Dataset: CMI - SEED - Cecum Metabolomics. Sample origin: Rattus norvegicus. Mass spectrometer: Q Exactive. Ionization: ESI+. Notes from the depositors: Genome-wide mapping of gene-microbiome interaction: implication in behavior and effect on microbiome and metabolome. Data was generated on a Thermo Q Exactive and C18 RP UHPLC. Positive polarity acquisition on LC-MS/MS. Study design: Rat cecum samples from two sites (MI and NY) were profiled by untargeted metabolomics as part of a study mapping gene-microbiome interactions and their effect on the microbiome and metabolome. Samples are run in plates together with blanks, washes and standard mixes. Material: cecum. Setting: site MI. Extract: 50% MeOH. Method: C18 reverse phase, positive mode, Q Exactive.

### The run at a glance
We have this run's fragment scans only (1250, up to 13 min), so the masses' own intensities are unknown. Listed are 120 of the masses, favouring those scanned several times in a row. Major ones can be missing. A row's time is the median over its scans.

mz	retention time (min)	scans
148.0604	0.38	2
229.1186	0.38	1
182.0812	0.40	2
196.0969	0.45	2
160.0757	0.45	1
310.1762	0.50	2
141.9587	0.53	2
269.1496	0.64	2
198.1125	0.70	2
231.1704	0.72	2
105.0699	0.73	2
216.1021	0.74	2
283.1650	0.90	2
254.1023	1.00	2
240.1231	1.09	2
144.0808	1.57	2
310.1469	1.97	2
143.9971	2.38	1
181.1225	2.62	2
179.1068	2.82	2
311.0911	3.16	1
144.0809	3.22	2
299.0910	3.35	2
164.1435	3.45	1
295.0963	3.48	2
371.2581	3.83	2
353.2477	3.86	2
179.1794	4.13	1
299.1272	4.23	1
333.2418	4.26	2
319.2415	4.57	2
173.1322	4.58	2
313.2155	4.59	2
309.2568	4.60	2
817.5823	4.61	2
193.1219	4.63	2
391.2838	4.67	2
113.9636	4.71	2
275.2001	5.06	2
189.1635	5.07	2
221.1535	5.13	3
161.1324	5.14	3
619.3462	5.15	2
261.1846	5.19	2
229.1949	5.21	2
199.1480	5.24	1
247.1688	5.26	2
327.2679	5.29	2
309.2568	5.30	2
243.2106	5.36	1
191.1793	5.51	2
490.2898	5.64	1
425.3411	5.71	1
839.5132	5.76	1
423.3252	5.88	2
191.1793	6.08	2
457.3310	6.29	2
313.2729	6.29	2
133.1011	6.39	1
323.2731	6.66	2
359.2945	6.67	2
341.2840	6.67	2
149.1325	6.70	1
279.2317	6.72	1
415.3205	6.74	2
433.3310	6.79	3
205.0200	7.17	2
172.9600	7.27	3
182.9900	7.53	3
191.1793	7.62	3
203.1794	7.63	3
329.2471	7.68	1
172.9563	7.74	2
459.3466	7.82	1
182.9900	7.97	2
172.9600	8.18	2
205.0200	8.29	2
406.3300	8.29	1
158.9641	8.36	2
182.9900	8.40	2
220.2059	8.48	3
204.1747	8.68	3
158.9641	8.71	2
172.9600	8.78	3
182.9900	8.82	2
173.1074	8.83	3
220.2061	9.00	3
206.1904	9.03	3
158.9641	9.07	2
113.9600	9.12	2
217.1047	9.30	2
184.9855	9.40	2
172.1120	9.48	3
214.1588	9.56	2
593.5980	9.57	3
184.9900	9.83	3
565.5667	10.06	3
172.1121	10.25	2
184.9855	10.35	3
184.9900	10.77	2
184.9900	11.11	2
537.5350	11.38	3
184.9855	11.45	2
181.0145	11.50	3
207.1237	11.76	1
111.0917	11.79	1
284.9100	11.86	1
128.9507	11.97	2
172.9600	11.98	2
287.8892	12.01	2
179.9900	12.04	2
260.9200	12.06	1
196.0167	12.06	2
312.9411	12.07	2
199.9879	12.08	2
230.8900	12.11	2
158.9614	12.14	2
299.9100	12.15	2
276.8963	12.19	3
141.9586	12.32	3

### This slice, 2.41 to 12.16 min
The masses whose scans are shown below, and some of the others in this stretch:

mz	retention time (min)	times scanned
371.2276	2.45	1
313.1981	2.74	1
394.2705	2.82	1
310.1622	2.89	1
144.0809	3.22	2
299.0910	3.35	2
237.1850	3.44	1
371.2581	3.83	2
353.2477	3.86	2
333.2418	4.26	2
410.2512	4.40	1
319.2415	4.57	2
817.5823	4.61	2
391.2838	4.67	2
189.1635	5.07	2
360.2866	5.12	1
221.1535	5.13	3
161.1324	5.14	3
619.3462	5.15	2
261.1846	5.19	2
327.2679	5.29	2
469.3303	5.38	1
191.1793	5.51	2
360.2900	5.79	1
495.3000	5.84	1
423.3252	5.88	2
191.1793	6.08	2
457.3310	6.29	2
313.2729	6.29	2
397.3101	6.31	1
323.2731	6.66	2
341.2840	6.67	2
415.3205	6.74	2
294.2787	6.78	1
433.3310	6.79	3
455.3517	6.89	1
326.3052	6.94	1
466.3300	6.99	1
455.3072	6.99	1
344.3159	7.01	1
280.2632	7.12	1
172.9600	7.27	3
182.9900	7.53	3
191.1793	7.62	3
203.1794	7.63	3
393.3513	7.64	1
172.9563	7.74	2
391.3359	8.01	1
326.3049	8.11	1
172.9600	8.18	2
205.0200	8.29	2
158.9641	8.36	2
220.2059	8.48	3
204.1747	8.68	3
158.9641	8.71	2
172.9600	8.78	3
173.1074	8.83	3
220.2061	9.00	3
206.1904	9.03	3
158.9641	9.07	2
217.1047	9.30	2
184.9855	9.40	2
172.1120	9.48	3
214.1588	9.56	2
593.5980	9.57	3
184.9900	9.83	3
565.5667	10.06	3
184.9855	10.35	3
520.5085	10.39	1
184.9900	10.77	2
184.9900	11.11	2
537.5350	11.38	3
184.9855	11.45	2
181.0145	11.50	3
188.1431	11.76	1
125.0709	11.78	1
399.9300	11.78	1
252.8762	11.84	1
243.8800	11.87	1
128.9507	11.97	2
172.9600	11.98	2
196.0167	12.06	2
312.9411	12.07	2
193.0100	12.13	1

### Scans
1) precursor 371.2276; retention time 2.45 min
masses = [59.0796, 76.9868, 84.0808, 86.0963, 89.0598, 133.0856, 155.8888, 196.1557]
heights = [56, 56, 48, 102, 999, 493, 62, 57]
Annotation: Fragments with one fitting formula: 133.0856 C6H13O3+, 89.0598 C4H9O2+, 86.0963 C5H12N+. Possible markers: 133.0856 (polyethylene glycol unit), 89.0598 (polyethylene glycol unit). No formula scored well. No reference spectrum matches.

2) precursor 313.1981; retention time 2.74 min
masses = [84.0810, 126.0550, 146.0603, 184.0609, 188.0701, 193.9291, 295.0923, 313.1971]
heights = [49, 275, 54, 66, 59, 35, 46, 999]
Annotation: Fragments with one fitting formula: 84.0810 C5H10N+. Possible markers: 84.0810 (lysine or pipecolate immonium). No formula scored well. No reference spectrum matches.

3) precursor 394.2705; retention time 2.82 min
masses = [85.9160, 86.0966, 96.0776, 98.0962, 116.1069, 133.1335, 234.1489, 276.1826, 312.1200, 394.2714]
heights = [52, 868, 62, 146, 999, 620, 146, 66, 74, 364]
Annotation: Formula candidates: C21H36N3O4+, score 0.50. Top candidate: [M+H]+ of C21H35N3O4. If C21H36N3O4+: assigned product ions: 234.1489 C14H20NO2+, 133.1335 C6H17N2O+, 116.1069 C6H14NO+, 98.0962 C6H12N+, 86.0966 C5H12N+. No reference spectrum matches.

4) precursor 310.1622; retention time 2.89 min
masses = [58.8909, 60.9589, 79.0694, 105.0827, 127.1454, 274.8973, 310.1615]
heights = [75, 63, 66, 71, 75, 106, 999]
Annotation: Ion formula probably C20H24NS+.

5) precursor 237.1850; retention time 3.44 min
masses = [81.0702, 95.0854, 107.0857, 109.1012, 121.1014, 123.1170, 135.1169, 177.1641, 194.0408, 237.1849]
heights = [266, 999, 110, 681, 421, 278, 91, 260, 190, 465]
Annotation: Likely formula C15H24O2 ([M+H]+, ion C15H25O2+).
Annotated peaks: 237.1849 C15H25O2+ (precursor); 177.1641 C13H21+ (C2H4O2 lost); 135.1169 C10H15+; 123.1170 C9H15+; 121.1014 C9H13+; 109.1012 C8H13+; 107.0857 C8H11+; 95.0854 C7H11+; 81.0702 C6H9+

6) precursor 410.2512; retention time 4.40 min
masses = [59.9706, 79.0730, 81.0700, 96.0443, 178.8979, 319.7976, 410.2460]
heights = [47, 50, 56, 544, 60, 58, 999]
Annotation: Fragments with one fitting formula: 96.0443 C5H6NO+, 81.0700 C6H9+. Formula candidates: C26H36NOS+, score 0.14. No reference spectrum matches.

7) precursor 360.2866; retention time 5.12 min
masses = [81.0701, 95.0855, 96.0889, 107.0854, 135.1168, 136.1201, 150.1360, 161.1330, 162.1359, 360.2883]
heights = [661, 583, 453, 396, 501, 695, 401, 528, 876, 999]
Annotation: Fragments with one fitting formula: 135.1168 C10H15+, 107.0854 C8H11+, 95.0855 C7H11+, 81.0701 C6H9+. No formula scored well. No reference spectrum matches.

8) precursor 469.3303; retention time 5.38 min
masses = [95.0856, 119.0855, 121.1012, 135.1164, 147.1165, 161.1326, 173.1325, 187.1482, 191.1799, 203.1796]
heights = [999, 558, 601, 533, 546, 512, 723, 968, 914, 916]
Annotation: Formula candidates: C30H45O4+, score 0.84. If C30H45O4+: assigned product ions: 203.1796 C15H23+, 191.1799 C14H23+, 187.1482 C14H19+, 173.1325 C13H17+, 161.1326 C12H17+, 147.1165 C11H15+, 135.1164 C10H15+, 121.1012 C9H13+, 119.0855 C9H11+, 95.0856 C7H11+. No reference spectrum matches.

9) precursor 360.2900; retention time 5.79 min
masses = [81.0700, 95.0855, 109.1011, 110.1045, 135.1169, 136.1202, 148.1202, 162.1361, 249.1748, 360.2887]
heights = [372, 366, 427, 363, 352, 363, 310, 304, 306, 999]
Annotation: Fragments with one fitting formula: 135.1169 C10H15+, 109.1011 C8H13+, 95.0855 C7H11+, 81.0700 C6H9+. Formula candidates: C23H38NO2+, score 0.09. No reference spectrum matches.

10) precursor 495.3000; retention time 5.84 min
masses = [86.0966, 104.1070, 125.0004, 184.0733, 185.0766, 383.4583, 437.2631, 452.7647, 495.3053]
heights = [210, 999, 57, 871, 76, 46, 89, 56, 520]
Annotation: Fragments with one fitting formula: 104.1070 C5H14NO+, 86.0966 C5H12N+. Possible markers: 104.1070 (choline). No formula scored well. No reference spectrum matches.

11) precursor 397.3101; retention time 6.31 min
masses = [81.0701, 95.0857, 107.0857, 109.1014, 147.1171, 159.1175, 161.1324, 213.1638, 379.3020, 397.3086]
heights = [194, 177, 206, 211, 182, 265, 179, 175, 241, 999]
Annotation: Composition C27H41O2+; not identified further. A better scan would help confirm this.
Annotated peaks: 397.3086 C27H41O2+ (precursor); 213.1638 C16H21+; 161.1324 C12H17+; 159.1175 C12H15+; 147.1171 C11H15+; 109.1014 C8H13+; 107.0857 C8H11+; 95.0857 C7H11+; 81.0701 C6H9+

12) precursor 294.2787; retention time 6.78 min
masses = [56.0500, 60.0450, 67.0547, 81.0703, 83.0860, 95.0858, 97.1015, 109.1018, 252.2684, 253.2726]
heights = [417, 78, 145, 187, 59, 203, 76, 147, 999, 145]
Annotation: Ion formula probably C19H36NO+.
Candidates for C19H37NO2 [M+H-H2O]+, with the chance of each: 0.10 CCCCCCCCCCCCC=CC(O)C(C)NC(C)=O (in silico); 0.04 CCCCCCCCCCCCCC=CC(O)CNC(C)=O (in silico); 0.86 other
Annotated peaks: 252.2684 C17H34N+ (C2H2O lost); 109.1018 C8H13+; 97.1015 C7H13+; 95.0858 C7H11+; 83.0860 C6H11+; 81.0703 C6H9+; 67.0547 C5H7+; 60.0450 C2H6NO+; 56.0500 C3H6N+

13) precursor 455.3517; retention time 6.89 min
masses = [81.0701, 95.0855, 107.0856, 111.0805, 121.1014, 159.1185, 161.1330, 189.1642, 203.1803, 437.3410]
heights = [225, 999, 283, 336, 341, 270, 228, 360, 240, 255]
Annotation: Composition C30H47O3+; not identified further. Likely class: Prenol lipids.
Candidates for C30H46O3 [M+H]+, with the chance of each: 0.19 Ganoderic Acid Y, CC(=CCCC(C)C1CCC2(C)C3=CCC4C(C)(CCC(O)C4(C)C)C3=CCC12C)C(=O)O; 0.05 Mangiferonic acid, CC(=CCCC(C)C1CCC2(C)C3CCC4C(C)(C)C(=O)CCC45CC35CCC12C)C(=O)O; 0.76 other
Annotated peaks: 437.3410 C30H45O2+ (H2O lost); 203.1803 C15H23+; 189.1642 C14H21+; 161.1330 C12H17+; 121.1014 C9H13+; 111.0805 C7H11O+; 107.0856 C8H11+; 95.0855 C7H11+; 81.0701 C6H9+

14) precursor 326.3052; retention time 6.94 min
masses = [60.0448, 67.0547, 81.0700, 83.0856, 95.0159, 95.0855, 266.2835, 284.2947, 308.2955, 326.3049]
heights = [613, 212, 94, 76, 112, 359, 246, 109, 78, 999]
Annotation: Composition C20H40NO2+; not identified further.
Annotated peaks: 326.3049 C20H40NO2+ (precursor); 308.2955 C20H38NO+ (H2O lost); 284.2947 C18H38NO+ (C2H2O lost); 266.2835 C18H36N+ (C2H4O2 lost); 95.0855 C7H11+; 83.0856 C6H11+; 81.0700 C6H9+; 67.0547 C5H7+; 60.0448 C2H6NO+

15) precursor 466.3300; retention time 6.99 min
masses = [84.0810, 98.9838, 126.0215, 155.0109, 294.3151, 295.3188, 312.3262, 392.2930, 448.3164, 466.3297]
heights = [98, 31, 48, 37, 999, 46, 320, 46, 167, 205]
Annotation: Likely formula C23H48NO6P ([M+H]+, ion C23H49NO6P+). Likely class: Glycerophospholipids.
Annotated peaks: 466.3297 C23H49NO6P+ (precursor); 392.2930 C20H43NO4P+ (C3H6O2 lost); 312.3262 C20H42NO+; 294.3151 C20H40N+; 84.0810 C5H10N+

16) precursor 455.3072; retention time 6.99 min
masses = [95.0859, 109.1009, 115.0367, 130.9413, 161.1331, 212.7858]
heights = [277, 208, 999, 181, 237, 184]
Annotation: Fragments with one fitting formula: 161.1331 C12H17+, 109.1009 C8H13+, 95.0859 C7H11+. No formula scored well. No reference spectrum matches.

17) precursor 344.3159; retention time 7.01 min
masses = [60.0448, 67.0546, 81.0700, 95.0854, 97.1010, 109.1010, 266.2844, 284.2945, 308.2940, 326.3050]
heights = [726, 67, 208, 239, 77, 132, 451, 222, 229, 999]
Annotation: [M+H]+ of Cer 20:0;O2, C20H41NO3.
Annotated peaks: 326.3050 C20H40NO2+ (H2O lost); 308.2940 C20H38NO+ (2 H2O lost); 284.2945 C18H38NO+ (C2H4O2 lost); 266.2844 C18H36N+ (C2H6O3 lost); 109.1010 C8H13+; 97.1010 C7H13+; 95.0854 C7H11+; 81.0700 C6H9+; 67.0546 C5H7+; 60.0448 C2H6NO+

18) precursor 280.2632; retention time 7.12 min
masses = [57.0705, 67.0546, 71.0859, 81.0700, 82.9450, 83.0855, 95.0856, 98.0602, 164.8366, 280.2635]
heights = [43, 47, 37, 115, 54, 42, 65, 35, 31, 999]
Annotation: Composition C18H34NO+; not identified further.
Annotated peaks: 280.2635 C18H34NO+ (precursor); 98.0602 C5H8NO+; 95.0856 C7H11+; 83.0855 C6H11+; 81.0700 C6H9+; 71.0859 C5H11+; 67.0546 C5H7+; 57.0705 C4H9+

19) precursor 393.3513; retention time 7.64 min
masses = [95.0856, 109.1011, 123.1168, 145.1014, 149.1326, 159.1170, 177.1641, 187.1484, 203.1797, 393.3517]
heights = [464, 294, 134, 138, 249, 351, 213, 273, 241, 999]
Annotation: Composition C29H45+; not identified further.
Annotated peaks: 393.3517 C29H45+ (precursor); 203.1797 C15H23+; 187.1484 C14H19+; 177.1641 C13H21+; 159.1170 C12H15+; 149.1326 C11H17+; 145.1014 C11H13+; 123.1168 C9H15+; 109.1011 C8H13+; 95.0856 C7H11+

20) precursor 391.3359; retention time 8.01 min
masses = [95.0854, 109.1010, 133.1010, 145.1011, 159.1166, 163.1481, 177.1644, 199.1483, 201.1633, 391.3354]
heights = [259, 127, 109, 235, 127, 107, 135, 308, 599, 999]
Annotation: Ion formula probably C29H43+. Another ion of the same compound would help confirm this.
Annotated peaks: 391.3354 C29H43+ (precursor); 201.1633 C15H21+; 199.1483 C15H19+; 177.1644 C13H21+; 163.1481 C12H19+; 159.1166 C12H15+; 145.1011 C11H13+; 133.1010 C10H13+; 109.1010 C8H13+; 95.0854 C7H11+

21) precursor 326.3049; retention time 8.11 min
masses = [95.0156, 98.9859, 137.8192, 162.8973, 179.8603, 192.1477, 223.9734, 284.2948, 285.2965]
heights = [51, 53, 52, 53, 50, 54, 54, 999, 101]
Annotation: Likely formula C20H39NO2 ([M+H]+, ion C20H40NO2+).
Annotated peaks: 284.2948 C18H38NO+ (C2H2O lost)

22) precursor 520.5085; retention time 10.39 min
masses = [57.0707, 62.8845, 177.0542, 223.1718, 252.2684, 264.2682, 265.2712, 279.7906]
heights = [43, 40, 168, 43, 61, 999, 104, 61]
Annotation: [M+H-H2O]+ of Cer 18:1;O2/16:0, C34H67NO3 (rule-based lipid annotation).
Annotated peaks: 264.2682 C18H34N+; 252.2684 C17H34N+; 57.0707 C4H9+

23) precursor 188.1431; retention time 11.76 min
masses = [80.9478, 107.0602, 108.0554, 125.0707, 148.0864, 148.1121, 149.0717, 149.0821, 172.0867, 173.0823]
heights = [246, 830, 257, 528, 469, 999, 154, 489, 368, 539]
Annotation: Ion formula probably C13H18N+. Another ion of the same compound would help confirm this. Much of the strong signal is not assigned to this ion.

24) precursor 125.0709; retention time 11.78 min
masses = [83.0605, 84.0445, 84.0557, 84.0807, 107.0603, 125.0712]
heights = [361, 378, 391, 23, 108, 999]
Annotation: Composition C6H9N2O+; not identified further.
Annotated peaks: 125.0712 C6H9N2O+ (precursor); 107.0603 C6H7N2+ (H2O lost); 84.0445 C4H6NO+ (C2H3N lost); 83.0605 C4H7N2+ (C2H2O lost)

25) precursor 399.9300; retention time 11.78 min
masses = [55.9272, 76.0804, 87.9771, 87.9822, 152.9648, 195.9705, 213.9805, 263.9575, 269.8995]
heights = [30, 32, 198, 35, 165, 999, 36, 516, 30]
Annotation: Reads as inorganic or metal-containing ion.

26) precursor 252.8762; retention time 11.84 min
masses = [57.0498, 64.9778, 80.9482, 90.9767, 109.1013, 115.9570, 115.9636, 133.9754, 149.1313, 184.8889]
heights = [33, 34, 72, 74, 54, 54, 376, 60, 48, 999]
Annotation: Reads as inorganic or metal-containing ion.

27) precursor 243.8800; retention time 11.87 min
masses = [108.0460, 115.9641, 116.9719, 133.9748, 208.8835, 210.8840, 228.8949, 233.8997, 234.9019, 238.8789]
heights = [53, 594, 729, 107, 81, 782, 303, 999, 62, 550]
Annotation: Reads as inorganic or metal-containing ion.

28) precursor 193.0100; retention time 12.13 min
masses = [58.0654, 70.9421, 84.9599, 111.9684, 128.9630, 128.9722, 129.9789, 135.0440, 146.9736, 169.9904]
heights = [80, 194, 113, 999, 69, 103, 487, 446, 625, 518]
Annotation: Reads as inorganic or metal-containing ion.

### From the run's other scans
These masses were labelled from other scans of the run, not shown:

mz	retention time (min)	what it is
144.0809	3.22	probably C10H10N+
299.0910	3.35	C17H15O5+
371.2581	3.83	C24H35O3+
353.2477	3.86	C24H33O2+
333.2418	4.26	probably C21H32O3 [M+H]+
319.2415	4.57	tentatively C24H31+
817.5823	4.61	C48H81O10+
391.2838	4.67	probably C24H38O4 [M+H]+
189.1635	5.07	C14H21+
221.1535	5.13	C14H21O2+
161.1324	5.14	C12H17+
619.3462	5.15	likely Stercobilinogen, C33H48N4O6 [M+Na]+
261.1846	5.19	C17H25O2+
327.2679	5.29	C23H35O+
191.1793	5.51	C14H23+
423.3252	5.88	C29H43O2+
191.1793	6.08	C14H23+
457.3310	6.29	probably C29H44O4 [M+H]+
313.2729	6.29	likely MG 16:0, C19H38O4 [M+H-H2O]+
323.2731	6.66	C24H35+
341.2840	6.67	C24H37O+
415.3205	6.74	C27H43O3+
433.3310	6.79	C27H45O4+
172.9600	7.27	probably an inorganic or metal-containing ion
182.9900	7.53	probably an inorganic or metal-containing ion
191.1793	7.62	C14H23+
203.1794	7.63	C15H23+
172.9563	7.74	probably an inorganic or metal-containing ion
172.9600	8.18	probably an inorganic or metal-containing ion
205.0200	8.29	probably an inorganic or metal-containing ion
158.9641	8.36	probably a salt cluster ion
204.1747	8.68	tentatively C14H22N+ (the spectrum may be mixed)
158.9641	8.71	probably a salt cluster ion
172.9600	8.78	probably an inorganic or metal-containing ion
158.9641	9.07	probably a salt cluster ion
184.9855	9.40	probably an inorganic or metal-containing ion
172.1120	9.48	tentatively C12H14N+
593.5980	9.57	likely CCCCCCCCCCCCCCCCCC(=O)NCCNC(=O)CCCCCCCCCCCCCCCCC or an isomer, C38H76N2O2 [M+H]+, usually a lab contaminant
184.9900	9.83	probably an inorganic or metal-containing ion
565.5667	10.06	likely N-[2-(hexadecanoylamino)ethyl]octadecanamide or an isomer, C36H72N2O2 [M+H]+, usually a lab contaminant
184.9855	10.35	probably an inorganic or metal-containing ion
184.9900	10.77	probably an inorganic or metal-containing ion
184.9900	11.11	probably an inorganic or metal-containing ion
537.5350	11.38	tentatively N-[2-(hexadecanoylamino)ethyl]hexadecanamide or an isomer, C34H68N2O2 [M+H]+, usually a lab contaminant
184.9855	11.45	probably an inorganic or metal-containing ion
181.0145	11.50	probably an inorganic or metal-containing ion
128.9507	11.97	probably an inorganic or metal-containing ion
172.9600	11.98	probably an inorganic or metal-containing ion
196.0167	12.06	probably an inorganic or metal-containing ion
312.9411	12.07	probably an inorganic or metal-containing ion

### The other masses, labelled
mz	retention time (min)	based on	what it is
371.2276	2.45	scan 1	no label
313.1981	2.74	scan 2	no label
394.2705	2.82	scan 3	no label
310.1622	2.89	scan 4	tentatively C20H24NS+
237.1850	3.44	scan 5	probably C15H24O2 [M+H]+
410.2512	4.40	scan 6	no label
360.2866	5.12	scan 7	no label
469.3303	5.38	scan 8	no label
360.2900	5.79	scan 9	no label
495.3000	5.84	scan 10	no label
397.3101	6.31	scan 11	probably C27H41O2+
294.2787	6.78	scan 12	tentatively C19H36NO+
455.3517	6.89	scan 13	C30H47O3+
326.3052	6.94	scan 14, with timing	probably [M+H-H2O]+ of the molecule that gives 344.3159 (Cer 20:0;O2)
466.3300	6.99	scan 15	probably C23H48NO6P [M+H]+
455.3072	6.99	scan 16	no label
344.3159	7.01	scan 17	Cer 20:0;O2, C20H41NO3 [M+H]+
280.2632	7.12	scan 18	C18H34NO+
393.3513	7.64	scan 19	C29H45+
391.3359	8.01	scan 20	tentatively C29H43+
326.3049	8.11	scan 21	probably C20H39NO2 [M+H]+
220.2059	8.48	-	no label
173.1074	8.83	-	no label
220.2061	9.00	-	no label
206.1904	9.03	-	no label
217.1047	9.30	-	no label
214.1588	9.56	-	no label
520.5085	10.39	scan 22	Cer 18:1;O2/16:0, C34H67NO3 [M+H-H2O]+
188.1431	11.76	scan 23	tentatively C13H18N+ (the spectrum may be mixed)
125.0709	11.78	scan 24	C6H9N2O+
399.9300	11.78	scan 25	probably an inorganic or metal-containing ion
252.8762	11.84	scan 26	probably an inorganic or metal-containing ion
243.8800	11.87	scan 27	probably an inorganic or metal-containing ion
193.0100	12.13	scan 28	probably an inorganic or metal-containing ion

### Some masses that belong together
- At 7.01 min, 2 masses probably come from one molecule, Cer 20:0;O2 (C20H41NO3): 344.3159 [M+H]+ and 326.3052 [M+H-H2O]+.